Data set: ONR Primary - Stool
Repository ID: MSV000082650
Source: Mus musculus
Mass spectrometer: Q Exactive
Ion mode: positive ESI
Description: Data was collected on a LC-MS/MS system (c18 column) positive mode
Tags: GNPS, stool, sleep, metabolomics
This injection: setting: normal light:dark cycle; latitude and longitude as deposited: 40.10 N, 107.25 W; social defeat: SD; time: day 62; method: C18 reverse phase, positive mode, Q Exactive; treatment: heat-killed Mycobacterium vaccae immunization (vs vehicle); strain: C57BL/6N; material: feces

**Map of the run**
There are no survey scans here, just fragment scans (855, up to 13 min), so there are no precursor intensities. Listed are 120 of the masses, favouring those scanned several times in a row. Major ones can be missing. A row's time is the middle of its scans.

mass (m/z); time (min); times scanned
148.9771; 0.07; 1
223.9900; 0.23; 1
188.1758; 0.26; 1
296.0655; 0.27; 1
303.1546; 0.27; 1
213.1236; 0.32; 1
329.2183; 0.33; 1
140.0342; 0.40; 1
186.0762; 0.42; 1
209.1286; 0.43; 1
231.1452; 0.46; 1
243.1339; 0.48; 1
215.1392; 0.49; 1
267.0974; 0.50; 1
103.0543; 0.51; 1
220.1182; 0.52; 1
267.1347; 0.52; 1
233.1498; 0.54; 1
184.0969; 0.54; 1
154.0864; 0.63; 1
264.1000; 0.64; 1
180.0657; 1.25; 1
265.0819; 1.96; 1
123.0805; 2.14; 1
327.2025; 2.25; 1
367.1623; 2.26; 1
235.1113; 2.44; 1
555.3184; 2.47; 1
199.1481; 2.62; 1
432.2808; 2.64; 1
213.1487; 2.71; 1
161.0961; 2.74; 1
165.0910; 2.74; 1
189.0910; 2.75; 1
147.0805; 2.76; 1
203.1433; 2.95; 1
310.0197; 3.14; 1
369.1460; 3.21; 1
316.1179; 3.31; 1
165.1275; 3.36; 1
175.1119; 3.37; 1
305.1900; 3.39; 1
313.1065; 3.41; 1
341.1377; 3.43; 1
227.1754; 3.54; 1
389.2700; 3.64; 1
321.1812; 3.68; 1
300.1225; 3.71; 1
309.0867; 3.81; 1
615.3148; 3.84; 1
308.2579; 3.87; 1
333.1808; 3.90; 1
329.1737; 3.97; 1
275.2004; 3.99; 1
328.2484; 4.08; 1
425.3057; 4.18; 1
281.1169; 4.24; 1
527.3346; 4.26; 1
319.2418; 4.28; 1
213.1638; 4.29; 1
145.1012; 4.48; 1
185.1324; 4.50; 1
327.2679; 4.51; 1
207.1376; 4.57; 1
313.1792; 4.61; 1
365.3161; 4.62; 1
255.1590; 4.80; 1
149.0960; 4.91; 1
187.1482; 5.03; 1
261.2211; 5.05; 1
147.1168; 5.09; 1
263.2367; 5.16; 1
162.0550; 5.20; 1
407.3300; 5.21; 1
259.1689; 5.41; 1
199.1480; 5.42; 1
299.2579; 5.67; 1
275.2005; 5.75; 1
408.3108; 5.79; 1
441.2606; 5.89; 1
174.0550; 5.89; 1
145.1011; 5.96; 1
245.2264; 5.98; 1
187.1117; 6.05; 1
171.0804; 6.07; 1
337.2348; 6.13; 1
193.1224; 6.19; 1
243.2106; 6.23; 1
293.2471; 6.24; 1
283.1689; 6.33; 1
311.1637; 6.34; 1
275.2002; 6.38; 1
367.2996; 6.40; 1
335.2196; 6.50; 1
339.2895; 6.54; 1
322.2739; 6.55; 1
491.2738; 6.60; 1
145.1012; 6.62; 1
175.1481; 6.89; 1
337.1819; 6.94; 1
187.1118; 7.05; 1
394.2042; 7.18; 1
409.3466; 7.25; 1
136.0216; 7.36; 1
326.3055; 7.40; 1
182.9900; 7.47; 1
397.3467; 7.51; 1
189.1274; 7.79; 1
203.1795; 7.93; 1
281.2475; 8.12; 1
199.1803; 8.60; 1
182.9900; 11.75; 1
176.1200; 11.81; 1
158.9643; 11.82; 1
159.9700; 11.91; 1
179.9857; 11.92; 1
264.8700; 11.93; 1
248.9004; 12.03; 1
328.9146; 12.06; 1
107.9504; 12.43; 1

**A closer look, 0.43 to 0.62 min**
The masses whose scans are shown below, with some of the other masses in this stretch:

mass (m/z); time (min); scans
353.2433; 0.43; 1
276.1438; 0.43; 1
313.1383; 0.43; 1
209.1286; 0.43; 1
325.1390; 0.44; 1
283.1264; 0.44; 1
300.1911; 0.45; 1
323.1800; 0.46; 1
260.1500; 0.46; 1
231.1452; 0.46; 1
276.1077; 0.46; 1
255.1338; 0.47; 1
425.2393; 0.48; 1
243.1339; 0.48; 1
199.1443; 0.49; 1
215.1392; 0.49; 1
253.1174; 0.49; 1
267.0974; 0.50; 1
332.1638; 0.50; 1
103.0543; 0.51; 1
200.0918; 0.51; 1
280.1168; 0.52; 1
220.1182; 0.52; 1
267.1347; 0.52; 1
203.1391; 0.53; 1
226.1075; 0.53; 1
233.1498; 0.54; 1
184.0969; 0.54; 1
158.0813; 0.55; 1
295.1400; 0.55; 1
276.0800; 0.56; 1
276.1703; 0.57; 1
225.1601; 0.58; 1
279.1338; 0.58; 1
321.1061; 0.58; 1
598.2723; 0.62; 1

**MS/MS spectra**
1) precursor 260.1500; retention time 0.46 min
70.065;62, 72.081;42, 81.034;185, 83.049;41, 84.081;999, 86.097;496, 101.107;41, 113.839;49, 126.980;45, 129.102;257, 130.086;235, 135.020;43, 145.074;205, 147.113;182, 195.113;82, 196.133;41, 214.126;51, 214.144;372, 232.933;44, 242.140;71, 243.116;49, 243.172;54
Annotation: C12H22NO5+; most likely C12H21NO5 as [M+H]+. No structure assigned. Class: Carboxylic acids and derivatives.
Fragment ions:
242.140 C12H20NO4+ loss of H2O
214.144 C11H20NO3+ loss of CH2O2
196.133 C11H18NO2+ loss of CH2O2 + H2O
130.086 C6H12NO2+
86.097 C5H12N+
84.081 C5H10N+
83.049 C5H7O+
81.034 C5H5O+
72.081 C4H10N+
70.065 C4H8N+

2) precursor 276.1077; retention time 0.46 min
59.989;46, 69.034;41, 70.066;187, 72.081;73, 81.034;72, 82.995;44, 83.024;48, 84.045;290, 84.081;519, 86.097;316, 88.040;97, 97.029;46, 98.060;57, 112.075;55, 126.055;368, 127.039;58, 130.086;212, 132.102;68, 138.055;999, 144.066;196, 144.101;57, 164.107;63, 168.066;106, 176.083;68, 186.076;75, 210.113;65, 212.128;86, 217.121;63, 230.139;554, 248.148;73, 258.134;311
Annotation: Tentatively N-Acetylmuramic Acid, CC(=O)NC1C(O)OC(CO)C(O)C1OC(C)C(=O)O (C11H19NO8, [M+H-H2O]+).
Fragment ions:
186.076 C8H12NO4+ loss of C3H6O3
168.066 C8H10NO3+
164.107 C10H14NO+
144.101 C7H14NO2+
144.066 C6H10NO3+
138.055 C7H8NO2+
132.102 C6H14NO2+
130.086 C6H12NO2+
127.039 C6H7O3+
126.055 C6H8NO2+
112.075 C6H10NO+
98.060 C5H8NO+
97.029 C5H5O2+
88.040 C3H6NO2+
86.097 C5H12N+
84.081 C5H10N+
84.045 C4H6NO+
81.034 C5H5O+
72.081 C4H10N+
70.066 C4H8N+
69.034 C4H5O+
Structure candidates, most likely first:
N-Acetylmuramic Acid, CC(=O)NC1C(O)OC(CO)C(O)C1OC(C)C(=O)O as [M+H-H2O]+ 0.68
CC(O)=NC1C2OCC(O2)C(O)C1OC(C)C(=O)O as [M+H]+ 0.17
none of these 0.15

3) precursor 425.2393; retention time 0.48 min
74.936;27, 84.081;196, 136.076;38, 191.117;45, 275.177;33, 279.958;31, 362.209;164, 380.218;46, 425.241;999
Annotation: The ion is C20H33N4O6+. This scan alone may not settle the call.
Fragment ions:
425.241 precursor
380.218 C19H30N3O5+ loss of CH3NO
362.209 C19H28N3O4+ loss of CH5NO2
275.177 C16H23N2O2+
136.076 C8H10NO+
84.081 C5H10N+

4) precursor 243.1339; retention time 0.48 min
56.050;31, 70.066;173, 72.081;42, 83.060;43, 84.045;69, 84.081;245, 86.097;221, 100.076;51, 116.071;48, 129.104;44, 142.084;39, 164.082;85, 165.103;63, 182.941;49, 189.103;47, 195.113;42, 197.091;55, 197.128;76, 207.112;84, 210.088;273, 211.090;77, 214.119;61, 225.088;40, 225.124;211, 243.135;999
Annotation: Tentative composition C11H19N2O4+.
Fragment ions:
243.135 precursor
225.124 C11H17N2O3+ loss of H2O
197.128 C10H17N2O2+ loss of CH2O2
195.113 C10H15N2O2+ loss of CH4O2
189.103 C11H13N2O+ loss of 3 H2O
165.103 C9H13N2O+ loss of C2H6O3
116.071 C5H10NO2+
100.076 C5H10NO+
86.097 C5H12N+
84.081 C5H10N+
84.045 C4H6NO+
83.060 C4H7N2+
72.081 C4H10N+
70.066 C4H8N+
56.050 C3H6N+

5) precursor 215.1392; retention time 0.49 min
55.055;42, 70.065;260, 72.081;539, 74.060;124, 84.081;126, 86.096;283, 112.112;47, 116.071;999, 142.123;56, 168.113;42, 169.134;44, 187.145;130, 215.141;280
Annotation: C10H18N2O3, [M+H]+: Valylproline or an isomer (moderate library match). CC(C)C(N)C(=O)N1CCCC1C(=O)O.
Fragment ions:
215.141 precursor
116.071 C5H10NO2+ loss of C5H9NO
86.096 C5H12N+
84.081 C5H10N+
74.060 C3H8NO+
72.081 C4H10N+
70.065 C4H8N+
55.055 C4H7+

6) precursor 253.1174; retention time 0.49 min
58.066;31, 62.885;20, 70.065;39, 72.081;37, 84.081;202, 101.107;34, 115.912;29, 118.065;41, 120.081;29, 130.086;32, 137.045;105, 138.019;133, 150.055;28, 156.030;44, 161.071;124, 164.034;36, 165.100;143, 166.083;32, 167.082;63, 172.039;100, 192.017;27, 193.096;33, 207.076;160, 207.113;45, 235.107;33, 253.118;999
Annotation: Tentative composition C12H17N2O4+.
Fragment ions:
253.118 precursor
207.113 C11H15N2O2+ loss of CH2O2
207.076 C10H11N2O3+ loss of C2H6O
172.039 C10H6NO2+
167.082 C8H11N2O2+ loss of C4H6O2
164.034 C8H6NO3+ loss of C4H11NO
161.071 C9H9N2O+ loss of C3H8O3
156.030 C6H6NO4+ loss of C6H11N
150.055 C8H8NO2+
138.019 C6H4NO3+
130.086 C6H12NO2+
120.081 C8H10N+
118.065 C8H8N+
101.107 C5H13N2+
84.081 C5H10N+
72.081 C4H10N+
70.065 C4H8N+
58.066 C3H8N+

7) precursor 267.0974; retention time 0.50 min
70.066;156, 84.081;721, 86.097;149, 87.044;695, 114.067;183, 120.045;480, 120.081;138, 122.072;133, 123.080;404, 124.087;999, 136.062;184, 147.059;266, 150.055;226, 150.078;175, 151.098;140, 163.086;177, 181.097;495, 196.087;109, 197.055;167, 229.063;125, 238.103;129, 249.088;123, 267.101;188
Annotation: The ion is C12H15N2O5+.
Fragment ions:
249.088 C12H13N2O4+ loss of H2O
197.055 C8H9N2O4+ loss of C4H6O
181.097 C9H13N2O2+ loss of C3H2O3
163.086 C9H11N2O+
150.078 C8H10N2O+•
150.055 C8H8NO2+
123.080 C8H11O+
120.081 C8H10N+
120.045 C7H6NO+
87.044 C4H7O2+
84.081 C5H10N+
70.066 C4H8N+

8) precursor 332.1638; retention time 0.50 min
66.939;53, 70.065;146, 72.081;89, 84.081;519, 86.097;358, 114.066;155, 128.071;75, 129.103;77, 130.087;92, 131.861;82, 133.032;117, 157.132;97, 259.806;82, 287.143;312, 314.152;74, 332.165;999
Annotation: Tentative composition C14H26N3O4S+.
Fragment ions:
332.165 precursor
287.143 C13H23N2O3S+ loss of CH3NO
133.032 C5H9O2S+
130.087 C6H12NO2+
129.103 C6H13N2O+
128.071 C6H10NO2+
114.066 C4H8N3O+
86.097 C5H12N+
84.081 C5H10N+
72.081 C4H10N+
70.065 C4H8N+

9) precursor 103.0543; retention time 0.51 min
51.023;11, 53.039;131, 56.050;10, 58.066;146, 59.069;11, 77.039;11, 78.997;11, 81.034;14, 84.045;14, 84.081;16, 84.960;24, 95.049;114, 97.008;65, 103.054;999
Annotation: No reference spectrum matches. No formula scored well. By mass alone: 77.039 C6H5+, 53.039 C4H5+, 51.023 C4H3+.

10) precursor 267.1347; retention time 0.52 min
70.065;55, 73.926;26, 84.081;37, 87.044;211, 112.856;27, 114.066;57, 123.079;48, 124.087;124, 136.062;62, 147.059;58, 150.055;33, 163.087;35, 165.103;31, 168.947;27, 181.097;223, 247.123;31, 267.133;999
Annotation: Tentative composition C13H19N2O4+. This scan alone may not settle the call.
Fragment ions:
267.133 precursor
181.097 C9H13N2O2+ loss of C4H6O2
165.103 C9H13N2O+
163.087 C9H11N2O+
150.055 C8H8NO2+
87.044 C4H7O2+
84.081 C5H10N+
70.065 C4H8N+

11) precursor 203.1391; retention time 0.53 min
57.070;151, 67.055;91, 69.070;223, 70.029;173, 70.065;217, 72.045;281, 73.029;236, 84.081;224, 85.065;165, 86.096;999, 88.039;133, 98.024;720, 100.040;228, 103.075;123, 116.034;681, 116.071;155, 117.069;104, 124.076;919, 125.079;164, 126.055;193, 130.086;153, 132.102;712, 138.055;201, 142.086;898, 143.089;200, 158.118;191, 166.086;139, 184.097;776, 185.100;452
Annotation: C9H19N2O3+; most likely C9H18N2O3 as [M+H]+. No structure assigned. This scan alone may not settle the call.
Fragment ions:
158.118 C8H16NO2+ loss of CH3NO
142.086 C7H12NO2+ loss of C2H7NO
132.102 C6H14NO2+ loss of C3H5NO
130.086 C6H12NO2+ loss of C3H7NO
126.055 C6H8NO2+
124.076 C7H10NO+
116.071 C5H10NO2+ loss of C4H9NO
116.034 C4H6NO3+ loss of C5H13N
103.075 C5H11O2+
100.040 C4H6NO2+
98.024 C4H4NO2+
88.039 C3H6NO2+
86.096 C5H12N+
85.065 C5H9O+
84.081 C5H10N+
73.029 C3H5O2+
72.045 C3H6NO+
70.065 C4H8N+
70.029 C3H4NO+
69.070 C5H9+
67.055 C5H7+
57.070 C4H9+
Structure candidates for C9H18N2O3 [M+H]+, most likely first:
H-Beta-Ala-Leu-OH, CC(C)CC(NC(=O)CCN)C(=O)O 0.05
Ala-Leu, CC(C)CC(NC(=O)C(C)N)C(=O)O 0.05
2-(3-aminopropanoylamino)-3-methylpentanoic acid, CCC(C)C(NC(=O)CCN)C(=O)O 0.05
Ala-Ile, CCC(C)C(NC(=O)C(C)N)C(=O)O 0.03
none of these 0.82

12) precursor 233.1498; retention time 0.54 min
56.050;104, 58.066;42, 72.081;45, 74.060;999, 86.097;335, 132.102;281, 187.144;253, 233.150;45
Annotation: C10H21N2O4+; most likely C10H20N2O4 as [M+H]+. No structure assigned.
Fragment ions:
233.150 precursor
187.144 C9H19N2O2+ loss of CH2O2
132.102 C6H14NO2+
86.097 C5H12N+
74.060 C3H8NO+
72.081 C4H10N+
58.066 C3H8N+
56.050 C3H6N+

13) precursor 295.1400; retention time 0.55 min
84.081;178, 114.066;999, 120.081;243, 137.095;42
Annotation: Tentative composition C13H19N4O4+.
Fragment ions:
120.081 C8H10N+
114.066 C4H8N3O+
84.081 C5H10N+

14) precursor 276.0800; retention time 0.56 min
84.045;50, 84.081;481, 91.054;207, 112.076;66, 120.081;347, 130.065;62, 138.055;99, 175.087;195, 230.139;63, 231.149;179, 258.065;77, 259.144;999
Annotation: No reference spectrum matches. No formula scored well. By mass alone: 138.055 C7H8NO2+, 130.065 C9H8N+, 120.081 C8H10N+, 112.076 C6H10NO+, 91.054 C7H7+, 84.081 C5H10N+, 84.045 C4H6NO+.

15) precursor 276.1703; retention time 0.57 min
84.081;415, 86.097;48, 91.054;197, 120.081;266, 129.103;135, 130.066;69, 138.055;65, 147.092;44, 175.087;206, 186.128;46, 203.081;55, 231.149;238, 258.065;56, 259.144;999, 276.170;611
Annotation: The ion is C15H22N3O2+. Class: Carboxylic acids and derivatives.
Fragment ions:
276.170 precursor
259.144 C15H19N2O2+ loss of NH3
231.149 C14H19N2O+ loss of CH3NO
203.081 C11H11N2O2+ loss of C4H11N
186.128 C13H16N+ loss of C2H6N2O2
175.087 C10H11N2O+
147.092 C9H11N2+
138.055 C7H8NO2+
130.066 C9H8N+
129.103 C6H13N2O+
120.081 C8H10N+
91.054 C7H7+
86.097 C5H12N+
84.081 C5H10N+
Structure candidates for C15H21N3O2 [M+H]+, most likely first:
3-(4-aminobutyl)-6-benzylpiperazine-2,5-dione, NCCCCC1NC(=O)C(Cc2ccccc2)NC1=O 0.41
none of these 0.59

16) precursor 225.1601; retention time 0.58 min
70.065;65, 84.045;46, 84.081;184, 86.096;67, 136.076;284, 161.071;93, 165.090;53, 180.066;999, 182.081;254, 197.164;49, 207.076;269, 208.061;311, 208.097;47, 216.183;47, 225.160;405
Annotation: Tentative composition C12H21N2O2+. Another ion of the same compound would help confirm this. Much of the strong signal is not assigned to this ion.

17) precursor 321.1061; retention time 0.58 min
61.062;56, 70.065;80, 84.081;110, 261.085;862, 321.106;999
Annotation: Tentative composition C13H18N2NaO6+. This scan alone may not settle the call.
Fragment ions:
321.106 precursor
261.085 C11H14N2NaO4+ loss of C2H4O2
84.081 C5H10N+
70.065 C4H8N+

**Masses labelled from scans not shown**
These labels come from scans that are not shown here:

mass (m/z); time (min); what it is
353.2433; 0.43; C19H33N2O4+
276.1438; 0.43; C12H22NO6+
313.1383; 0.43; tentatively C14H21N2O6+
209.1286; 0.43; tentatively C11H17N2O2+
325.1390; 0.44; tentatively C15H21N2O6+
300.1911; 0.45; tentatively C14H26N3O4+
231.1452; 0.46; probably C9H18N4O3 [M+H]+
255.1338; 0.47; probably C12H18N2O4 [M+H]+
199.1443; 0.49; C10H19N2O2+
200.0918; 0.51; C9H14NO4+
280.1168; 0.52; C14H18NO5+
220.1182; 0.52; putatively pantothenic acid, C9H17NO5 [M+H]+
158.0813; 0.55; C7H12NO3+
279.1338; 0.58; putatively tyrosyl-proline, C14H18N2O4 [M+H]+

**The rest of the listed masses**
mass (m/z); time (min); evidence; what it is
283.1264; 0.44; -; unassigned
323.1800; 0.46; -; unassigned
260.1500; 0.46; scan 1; probably C12H21NO5 [M+H]+
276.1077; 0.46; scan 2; tentatively N-Acetylmuramic Acid, C11H19NO8 [M+H-H2O]+
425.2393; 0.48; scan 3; probably C20H33N4O6+
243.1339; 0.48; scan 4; tentatively C11H19N2O4+
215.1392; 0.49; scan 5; tentatively Valylproline or an isomer, C10H18N2O3 [M+H]+
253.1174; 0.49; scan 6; tentatively C12H17N2O4+
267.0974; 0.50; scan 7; C12H15N2O5+
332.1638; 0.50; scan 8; tentatively C14H26N3O4S+
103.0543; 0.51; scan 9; unassigned
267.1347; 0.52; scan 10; tentatively C13H19N2O4+
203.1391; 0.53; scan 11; probably C9H18N2O3 [M+H]+
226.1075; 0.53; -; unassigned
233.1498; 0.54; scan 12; probably C10H20N2O4 [M+H]+
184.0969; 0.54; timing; probably [M+H-2H2O]+ of the molecule that gives 220.1182 (putatively pantothenic acid)
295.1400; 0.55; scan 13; tentatively C13H19N4O4+
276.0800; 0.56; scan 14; unassigned
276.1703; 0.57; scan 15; C15H22N3O2+
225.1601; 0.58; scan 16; tentatively C12H21N2O2+ (the spectrum may be mixed)
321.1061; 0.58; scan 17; tentatively C13H18N2NaO6+
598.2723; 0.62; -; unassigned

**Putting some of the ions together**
- At 0.52 min, 2 masses probably come from one molecule, putatively pantothenic acid (C9H17NO5): 220.1182 [M+H]+ and 184.0969 [M+H-2H2O]+.